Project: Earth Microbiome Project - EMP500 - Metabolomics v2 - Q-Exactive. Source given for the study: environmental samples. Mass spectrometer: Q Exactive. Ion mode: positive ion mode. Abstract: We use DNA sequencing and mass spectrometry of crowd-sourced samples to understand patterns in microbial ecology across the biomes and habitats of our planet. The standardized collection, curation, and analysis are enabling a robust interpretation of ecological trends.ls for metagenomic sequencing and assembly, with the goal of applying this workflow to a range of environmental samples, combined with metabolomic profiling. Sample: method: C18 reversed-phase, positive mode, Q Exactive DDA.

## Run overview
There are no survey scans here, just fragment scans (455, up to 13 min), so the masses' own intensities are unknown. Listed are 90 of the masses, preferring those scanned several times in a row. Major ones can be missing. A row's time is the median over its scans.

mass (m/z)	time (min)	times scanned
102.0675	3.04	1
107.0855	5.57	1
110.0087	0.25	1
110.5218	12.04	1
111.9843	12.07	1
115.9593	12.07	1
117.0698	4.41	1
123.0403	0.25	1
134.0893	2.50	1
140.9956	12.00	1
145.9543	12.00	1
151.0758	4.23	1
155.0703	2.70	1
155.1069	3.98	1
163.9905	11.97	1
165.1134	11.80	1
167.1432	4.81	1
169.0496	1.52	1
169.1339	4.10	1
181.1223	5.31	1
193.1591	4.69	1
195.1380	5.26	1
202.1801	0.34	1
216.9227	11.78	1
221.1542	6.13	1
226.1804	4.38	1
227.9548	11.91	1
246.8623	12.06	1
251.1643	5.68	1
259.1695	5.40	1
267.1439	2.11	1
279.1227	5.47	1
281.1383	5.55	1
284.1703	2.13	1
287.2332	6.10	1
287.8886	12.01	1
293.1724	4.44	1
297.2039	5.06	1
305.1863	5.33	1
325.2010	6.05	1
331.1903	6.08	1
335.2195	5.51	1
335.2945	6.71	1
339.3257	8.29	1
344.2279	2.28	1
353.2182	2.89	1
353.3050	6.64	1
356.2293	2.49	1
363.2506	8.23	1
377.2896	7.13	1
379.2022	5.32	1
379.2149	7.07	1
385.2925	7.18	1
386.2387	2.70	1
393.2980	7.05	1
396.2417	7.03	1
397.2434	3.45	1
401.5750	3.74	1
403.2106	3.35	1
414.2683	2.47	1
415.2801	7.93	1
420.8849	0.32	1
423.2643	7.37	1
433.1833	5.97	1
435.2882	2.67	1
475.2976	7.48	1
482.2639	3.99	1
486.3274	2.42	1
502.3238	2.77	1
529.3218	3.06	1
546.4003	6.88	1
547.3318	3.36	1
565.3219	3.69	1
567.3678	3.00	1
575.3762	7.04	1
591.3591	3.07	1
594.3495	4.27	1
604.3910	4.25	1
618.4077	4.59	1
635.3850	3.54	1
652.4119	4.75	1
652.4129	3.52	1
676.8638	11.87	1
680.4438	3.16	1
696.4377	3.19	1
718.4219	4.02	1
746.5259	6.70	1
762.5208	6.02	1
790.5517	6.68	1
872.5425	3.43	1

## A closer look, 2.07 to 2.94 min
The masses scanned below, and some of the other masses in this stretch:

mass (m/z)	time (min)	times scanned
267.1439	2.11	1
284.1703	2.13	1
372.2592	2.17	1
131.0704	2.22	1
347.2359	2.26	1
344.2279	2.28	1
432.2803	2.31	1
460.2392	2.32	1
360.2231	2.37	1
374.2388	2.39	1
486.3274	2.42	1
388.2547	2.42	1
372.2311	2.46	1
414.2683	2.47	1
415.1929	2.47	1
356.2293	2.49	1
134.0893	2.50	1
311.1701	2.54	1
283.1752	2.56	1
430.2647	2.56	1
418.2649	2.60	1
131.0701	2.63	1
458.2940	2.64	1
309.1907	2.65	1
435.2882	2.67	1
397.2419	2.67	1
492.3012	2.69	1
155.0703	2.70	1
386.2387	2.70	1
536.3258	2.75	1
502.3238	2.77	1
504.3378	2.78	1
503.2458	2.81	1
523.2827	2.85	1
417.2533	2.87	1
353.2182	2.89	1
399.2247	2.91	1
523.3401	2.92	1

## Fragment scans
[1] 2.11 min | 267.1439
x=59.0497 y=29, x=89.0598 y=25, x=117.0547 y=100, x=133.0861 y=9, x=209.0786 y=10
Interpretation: Ion C11H23O7+, likely [M+H]+ of C11H22O7; structure open.
Assigned peaks:
- 59.0497: C3H7O+
- 89.0598: C4H9O2+
- 117.0547: C5H9O3+
Ranked candidates for C11H22O7 [M+H]+:
- COC(=O)COCCOCCOCCOCCO, p=0.34
- something else, p=0.66

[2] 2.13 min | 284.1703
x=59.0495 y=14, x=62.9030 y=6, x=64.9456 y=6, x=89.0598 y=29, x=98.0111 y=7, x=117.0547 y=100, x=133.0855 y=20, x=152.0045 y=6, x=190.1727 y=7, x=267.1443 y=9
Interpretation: Comes out with scan 1, and together they fit one molecule, C11H22O7, as [M+H]+ there and [M+NH4]+ here. [M+NH4]+ of C11H22O7; best candidate, uncertain: COC(=O)COCCOCCOCCOCCO.
Assigned peaks:
- 59.0495: C3H7O+
- 89.0598: C4H9O2+
- 117.0547: C5H9O3+
- 267.1443: C11H23O7+
Ranked candidates for C11H22O7 [M+NH4]+:
- COC(=O)COCCOCCOCCOCCO, p=0.66
- something else, p=0.34

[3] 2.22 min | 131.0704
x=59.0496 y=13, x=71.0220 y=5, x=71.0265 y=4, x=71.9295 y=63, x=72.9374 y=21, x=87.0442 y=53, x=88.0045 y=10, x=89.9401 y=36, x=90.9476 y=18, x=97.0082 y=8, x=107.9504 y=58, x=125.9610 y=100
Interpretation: Reads as inorganic or metal-containing ion.

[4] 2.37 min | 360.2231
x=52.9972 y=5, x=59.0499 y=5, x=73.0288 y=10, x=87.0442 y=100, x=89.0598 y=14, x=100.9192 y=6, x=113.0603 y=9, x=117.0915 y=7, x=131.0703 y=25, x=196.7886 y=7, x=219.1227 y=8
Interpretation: Ion formula probably C14H34NO9+. Another ion of the same compound would help confirm this.
Assigned peaks:
- 59.0499: C3H7O+
- 73.0288: C3H5O2+
- 87.0442: C4H7O2+
- 89.0598: C4H9O2+
- 113.0603: C6H9O2+
- 117.0915: C6H13O2+
- 131.0703: C6H11O3+

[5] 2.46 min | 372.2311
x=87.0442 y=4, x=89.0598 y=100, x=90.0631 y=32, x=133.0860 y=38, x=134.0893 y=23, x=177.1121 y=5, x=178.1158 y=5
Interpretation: [M+H]+ of C16H34O9, probably Octaethylene glycol, OCCOCCOCCOCCOCCOCCOCCOCCO. The selected precursor is its M+1 isotope peak.

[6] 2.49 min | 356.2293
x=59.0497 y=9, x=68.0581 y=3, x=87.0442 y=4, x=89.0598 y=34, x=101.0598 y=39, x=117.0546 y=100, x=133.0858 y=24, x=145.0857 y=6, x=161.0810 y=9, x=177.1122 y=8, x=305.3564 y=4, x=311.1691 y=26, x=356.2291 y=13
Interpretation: Ion C15H34NO8+, likely [M+NH4]+ of C15H30O8; structure open.
Assigned peaks:
- 59.0497: C3H7O+
- 87.0442: C4H7O2+
- 89.0598: C4H9O2+
- 101.0598: C5H9O2+
- 117.0546: C5H9O3+
- 145.0857: C7H13O3+
- 161.0810: C7H13O4+
- 177.1122: C8H17O4+
- 311.1691: C13H27O8+
- 356.2291: precursor

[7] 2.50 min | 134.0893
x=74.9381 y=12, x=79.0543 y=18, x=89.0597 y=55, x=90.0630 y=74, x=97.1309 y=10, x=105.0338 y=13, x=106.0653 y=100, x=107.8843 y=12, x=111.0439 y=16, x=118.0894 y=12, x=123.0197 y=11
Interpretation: Composition C6H13O3+; not identified further. The selected precursor is its M+1 isotope peak.

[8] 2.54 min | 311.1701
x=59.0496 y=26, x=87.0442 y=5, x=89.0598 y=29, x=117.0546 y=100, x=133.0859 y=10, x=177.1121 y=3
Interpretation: [M+H]+ of C13H26O8; best candidate, uncertain: COC(=O)COCCOCCOCCOCCOCCO.
Assigned peaks:
- 59.0496: C3H7O+
- 87.0442: C4H7O2+
- 89.0598: C4H9O2+
- 117.0546: C5H9O3+
Ranked candidates for C13H26O8 [M+H]+:
- COC(=O)COCCOCCOCCOCCOCCO, p=0.63
- something else, p=0.37

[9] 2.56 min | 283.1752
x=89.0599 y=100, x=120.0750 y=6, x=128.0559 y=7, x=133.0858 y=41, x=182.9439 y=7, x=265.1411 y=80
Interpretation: [M+H]+ of C12H26O7, probably Hexaethylene glycol, OCCOCCOCCOCCOCCOCCO. Class: Organooxygen compounds.
Assigned peaks:
- 89.0599: C4H9O2+ from *CCOCCO
Ranked candidates for C12H26O7 [M+H]+:
- Hexaethylene glycol, OCCOCCOCCOCCOCCOCCO, p=0.82
- something else, p=0.18

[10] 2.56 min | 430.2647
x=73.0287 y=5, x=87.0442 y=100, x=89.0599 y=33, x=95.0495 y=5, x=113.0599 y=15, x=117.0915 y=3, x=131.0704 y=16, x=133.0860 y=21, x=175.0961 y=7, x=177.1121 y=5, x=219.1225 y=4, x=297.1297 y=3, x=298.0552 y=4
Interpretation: Ion C18H40NO10+, likely [M+NH4]+ of C18H36O10; structure open. Class: Organooxygen compounds.
Assigned peaks:
- 73.0287: C3H5O2+
- 87.0442: C4H7O2+
- 89.0599: C4H9O2+
- 95.0495: C6H7O+
- 113.0599: C6H9O2+
- 131.0704: C6H11O3+
- 175.0961: C8H15O4+
- 177.1121: C8H17O4+
- 219.1225: C10H19O5+
Ranked candidates for C18H36O10 [M+NH4]+:
- COC(=O)CCOCCOCCOCCOCCOCCOCCOCCO, p=0.10
- O=C(O)CCCOCCOCCOCCOCCOCCOCCOCCO (in silico), p=0.06
- CC(=O)C(O)COCCOCCOCCOCCOCCOCCOCCO (in silico), p=0.03
- something else, p=0.81

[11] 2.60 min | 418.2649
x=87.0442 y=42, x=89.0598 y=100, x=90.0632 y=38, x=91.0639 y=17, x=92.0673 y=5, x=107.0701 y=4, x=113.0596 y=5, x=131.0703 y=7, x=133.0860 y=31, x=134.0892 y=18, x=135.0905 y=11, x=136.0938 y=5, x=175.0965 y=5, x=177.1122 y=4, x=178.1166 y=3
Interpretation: Ion C17H40NO10+, likely [M+NH4]+ of C17H36O10; structure open.
Assigned peaks:
- 87.0442: C4H7O2+
- 89.0598: C4H9O2+
- 113.0596: C6H9O2+
- 131.0703: C6H11O3+
- 175.0965: C8H15O4+
Ranked candidates for C17H36O10 [M+NH4]+:
- OCCOCCOCCOCCOCCOCC(O)COCCOCCO (in silico), p=0.05
- OCCOCCOCCOCCOCCOCCOCCOCCOCO (in silico), p=0.04
- COC(O)COCCOCCOCCOCCOCCOCCOCCO, p=0.03
- something else, p=0.88

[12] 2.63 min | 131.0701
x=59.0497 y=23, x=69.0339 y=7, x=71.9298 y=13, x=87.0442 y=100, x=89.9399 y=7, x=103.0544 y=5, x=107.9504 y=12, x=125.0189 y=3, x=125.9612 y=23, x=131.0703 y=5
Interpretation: Composition C6H11O3+; not identified further. Another ion of the same compound would help confirm this.
Assigned peaks:
- 59.0497: C3H7O+
- 69.0339: C4H5O+
- 87.0442: C4H7O2+
- 131.0703: precursor

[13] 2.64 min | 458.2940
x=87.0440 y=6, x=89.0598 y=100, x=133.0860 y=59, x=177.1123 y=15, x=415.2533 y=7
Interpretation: Ion C20H44NO10+, likely [M+NH4]+ of C20H40O10; structure open.
Assigned peaks:
- 87.0440: C4H7O2+
- 89.0598: C4H9O2+
- 177.1123: C8H17O4+
- 415.2533: C18H39O10+
Ranked candidates:
- 1,4,7,10,13,16,19,22,25,28-decaoxacyclotriacontane, C1COCCOCCOCCOCCOCCOCCOCCOCCOCCO1 as [M+NH4]+, p=0.15
- NCCOCCOCCOCCOCCOCCOCCOCCOCCOCCO as [M+H]+, p=0.11
- C=COCCOCCOCCOCCOCCOCCOCCOCCOCCO as [M+NH4]+ (in silico), p=0.08
- something else, p=0.66

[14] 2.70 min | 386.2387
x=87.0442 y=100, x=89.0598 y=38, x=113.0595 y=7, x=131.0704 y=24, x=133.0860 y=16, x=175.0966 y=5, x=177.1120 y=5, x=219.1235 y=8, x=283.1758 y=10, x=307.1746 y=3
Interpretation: Ion C16H36NO9+, likely [M+NH4]+ of C16H32O9; structure open.
Assigned peaks:
- 87.0442: C4H7O2+
- 89.0598: C4H9O2+
- 113.0595: C6H9O2+
- 131.0704: C6H11O3+
- 175.0966: C8H15O4+
- 177.1120: C8H17O4+
- 283.1758: C12H27O7+
Ranked candidates for C16H32O9 [M+NH4]+:
- COC(=O)CCOCCOCCOCCOCCOCCOCCO, p=0.13
- something else, p=0.87

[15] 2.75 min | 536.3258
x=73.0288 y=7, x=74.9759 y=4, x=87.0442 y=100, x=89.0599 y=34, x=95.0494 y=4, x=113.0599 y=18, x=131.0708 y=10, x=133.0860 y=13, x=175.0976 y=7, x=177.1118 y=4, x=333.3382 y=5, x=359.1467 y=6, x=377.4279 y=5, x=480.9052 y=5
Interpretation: Ion C22H50NO13+, likely [M+NH4]+ of C22H46O13; structure open.
Assigned peaks:
- 73.0288: C3H5O2+
- 87.0442: C4H7O2+
- 89.0599: C4H9O2+
- 95.0494: C6H7O+
- 113.0599: C6H9O2+
- 131.0708: C6H11O3+
- 175.0976: C8H15O4+
- 177.1118: C8H17O4+

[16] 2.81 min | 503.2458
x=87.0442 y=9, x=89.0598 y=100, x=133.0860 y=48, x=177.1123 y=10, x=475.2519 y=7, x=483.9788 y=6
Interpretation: Tentative formulas, best first: C28H39O6S+, score 0.64; C22H40NaO11+, score 0.18. Under C28H39O6S+: fragments: 475.2519 C27H39O5S+, 87.0442 C4H7O2+.

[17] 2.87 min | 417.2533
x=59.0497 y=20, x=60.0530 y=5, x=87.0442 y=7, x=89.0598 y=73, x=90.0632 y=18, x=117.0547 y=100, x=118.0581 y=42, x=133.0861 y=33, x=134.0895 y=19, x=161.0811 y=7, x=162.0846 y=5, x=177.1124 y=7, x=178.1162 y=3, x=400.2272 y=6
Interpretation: Ion formula probably C17H38NO10+. The selected precursor is its M+1 isotope peak.

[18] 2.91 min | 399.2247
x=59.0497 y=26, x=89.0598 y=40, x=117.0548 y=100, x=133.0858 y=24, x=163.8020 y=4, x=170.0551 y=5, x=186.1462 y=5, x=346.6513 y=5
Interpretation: [M+H]+ of C17H34O10; best candidate, uncertain: COC(=O)COCCOCCOCCOCCOCCOCCOCCO.
Assigned peaks:
- 59.0497: C3H7O+
- 89.0598: C4H9O2+
- 117.0548: C5H9O3+
Ranked candidates for C17H34O10 [M+H]+:
- COC(=O)COCCOCCOCCOCCOCCOCCOCCO, p=0.58
- O=C(O)CCOCCOCCOCCOCCOCCOCCOCCO, p=0.05
- something else, p=0.37

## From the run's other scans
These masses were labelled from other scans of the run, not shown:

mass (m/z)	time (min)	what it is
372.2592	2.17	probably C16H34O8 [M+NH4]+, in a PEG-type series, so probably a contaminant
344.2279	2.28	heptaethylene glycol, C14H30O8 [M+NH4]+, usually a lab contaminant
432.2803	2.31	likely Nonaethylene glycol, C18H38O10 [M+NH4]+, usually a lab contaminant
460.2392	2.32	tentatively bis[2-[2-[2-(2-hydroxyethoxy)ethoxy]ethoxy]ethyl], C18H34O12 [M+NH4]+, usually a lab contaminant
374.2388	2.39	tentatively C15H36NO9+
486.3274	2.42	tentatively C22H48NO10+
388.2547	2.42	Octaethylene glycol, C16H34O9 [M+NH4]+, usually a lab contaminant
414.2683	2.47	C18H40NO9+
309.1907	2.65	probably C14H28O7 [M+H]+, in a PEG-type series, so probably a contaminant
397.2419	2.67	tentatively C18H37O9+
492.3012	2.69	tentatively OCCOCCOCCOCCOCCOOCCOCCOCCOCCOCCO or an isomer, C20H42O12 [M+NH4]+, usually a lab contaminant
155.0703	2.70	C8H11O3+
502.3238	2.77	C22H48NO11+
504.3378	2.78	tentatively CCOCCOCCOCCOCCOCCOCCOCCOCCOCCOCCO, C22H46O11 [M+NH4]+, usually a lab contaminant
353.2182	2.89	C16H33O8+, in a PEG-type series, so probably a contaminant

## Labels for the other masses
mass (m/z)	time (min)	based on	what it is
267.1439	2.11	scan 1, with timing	probably [M+H]+ of the molecule that gives 284.1703 (tentatively COC(=O)COCCOCCOCCOCCO), usually a lab contaminant
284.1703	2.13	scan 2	tentatively COC(=O)COCCOCCOCCOCCO, C11H22O7 [M+NH4]+, usually a lab contaminant
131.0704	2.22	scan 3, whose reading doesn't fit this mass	unknown
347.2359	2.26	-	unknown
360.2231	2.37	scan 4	tentatively C14H34NO9+
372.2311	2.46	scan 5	perhaps an isotope peak of C16H35O9+
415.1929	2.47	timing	probably [M+2Na-H]+ of the molecule that gives 388.2547 (Octaethylene glycol), usually a lab contaminant
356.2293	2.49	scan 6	probably C15H30O8 [M+NH4]+
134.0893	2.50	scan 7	perhaps an isotope peak of C6H13O3+
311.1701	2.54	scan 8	tentatively COC(=O)COCCOCCOCCOCCOCCO, C13H26O8 [M+H]+, usually a lab contaminant
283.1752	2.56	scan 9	likely Hexaethylene glycol, C12H26O7 [M+H]+, usually a lab contaminant
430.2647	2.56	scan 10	probably C18H36O10 [M+NH4]+
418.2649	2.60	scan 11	probably C17H36O10 [M+NH4]+
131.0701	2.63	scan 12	probably C6H11O3+
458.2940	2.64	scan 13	probably C20H40O10 [M+NH4]+
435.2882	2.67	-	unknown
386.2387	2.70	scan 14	probably C16H32O9 [M+NH4]+
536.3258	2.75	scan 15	probably C22H46O13 [M+NH4]+
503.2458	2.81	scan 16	unknown
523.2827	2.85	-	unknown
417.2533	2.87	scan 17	perhaps an isotope peak of C17H38NO10+
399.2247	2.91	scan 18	tentatively COC(=O)COCCOCCOCCOCCOCCOCCOCCO, C17H34O10 [M+H]+, usually a lab contaminant
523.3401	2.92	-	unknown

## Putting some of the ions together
- At 2.13 min, 2 masses probably come from one molecule, tentatively COC(=O)COCCOCCOCCOCCO (C11H22O7), usually a lab contaminant: 284.1703 [M+NH4]+ and 267.1439 [M+H]+.
- At 2.42 min, 2 masses probably come from one molecule, Octaethylene glycol (C16H34O9), usually a lab contaminant: 388.2547 [M+NH4]+ and 415.1929 [M+2Na-H]+.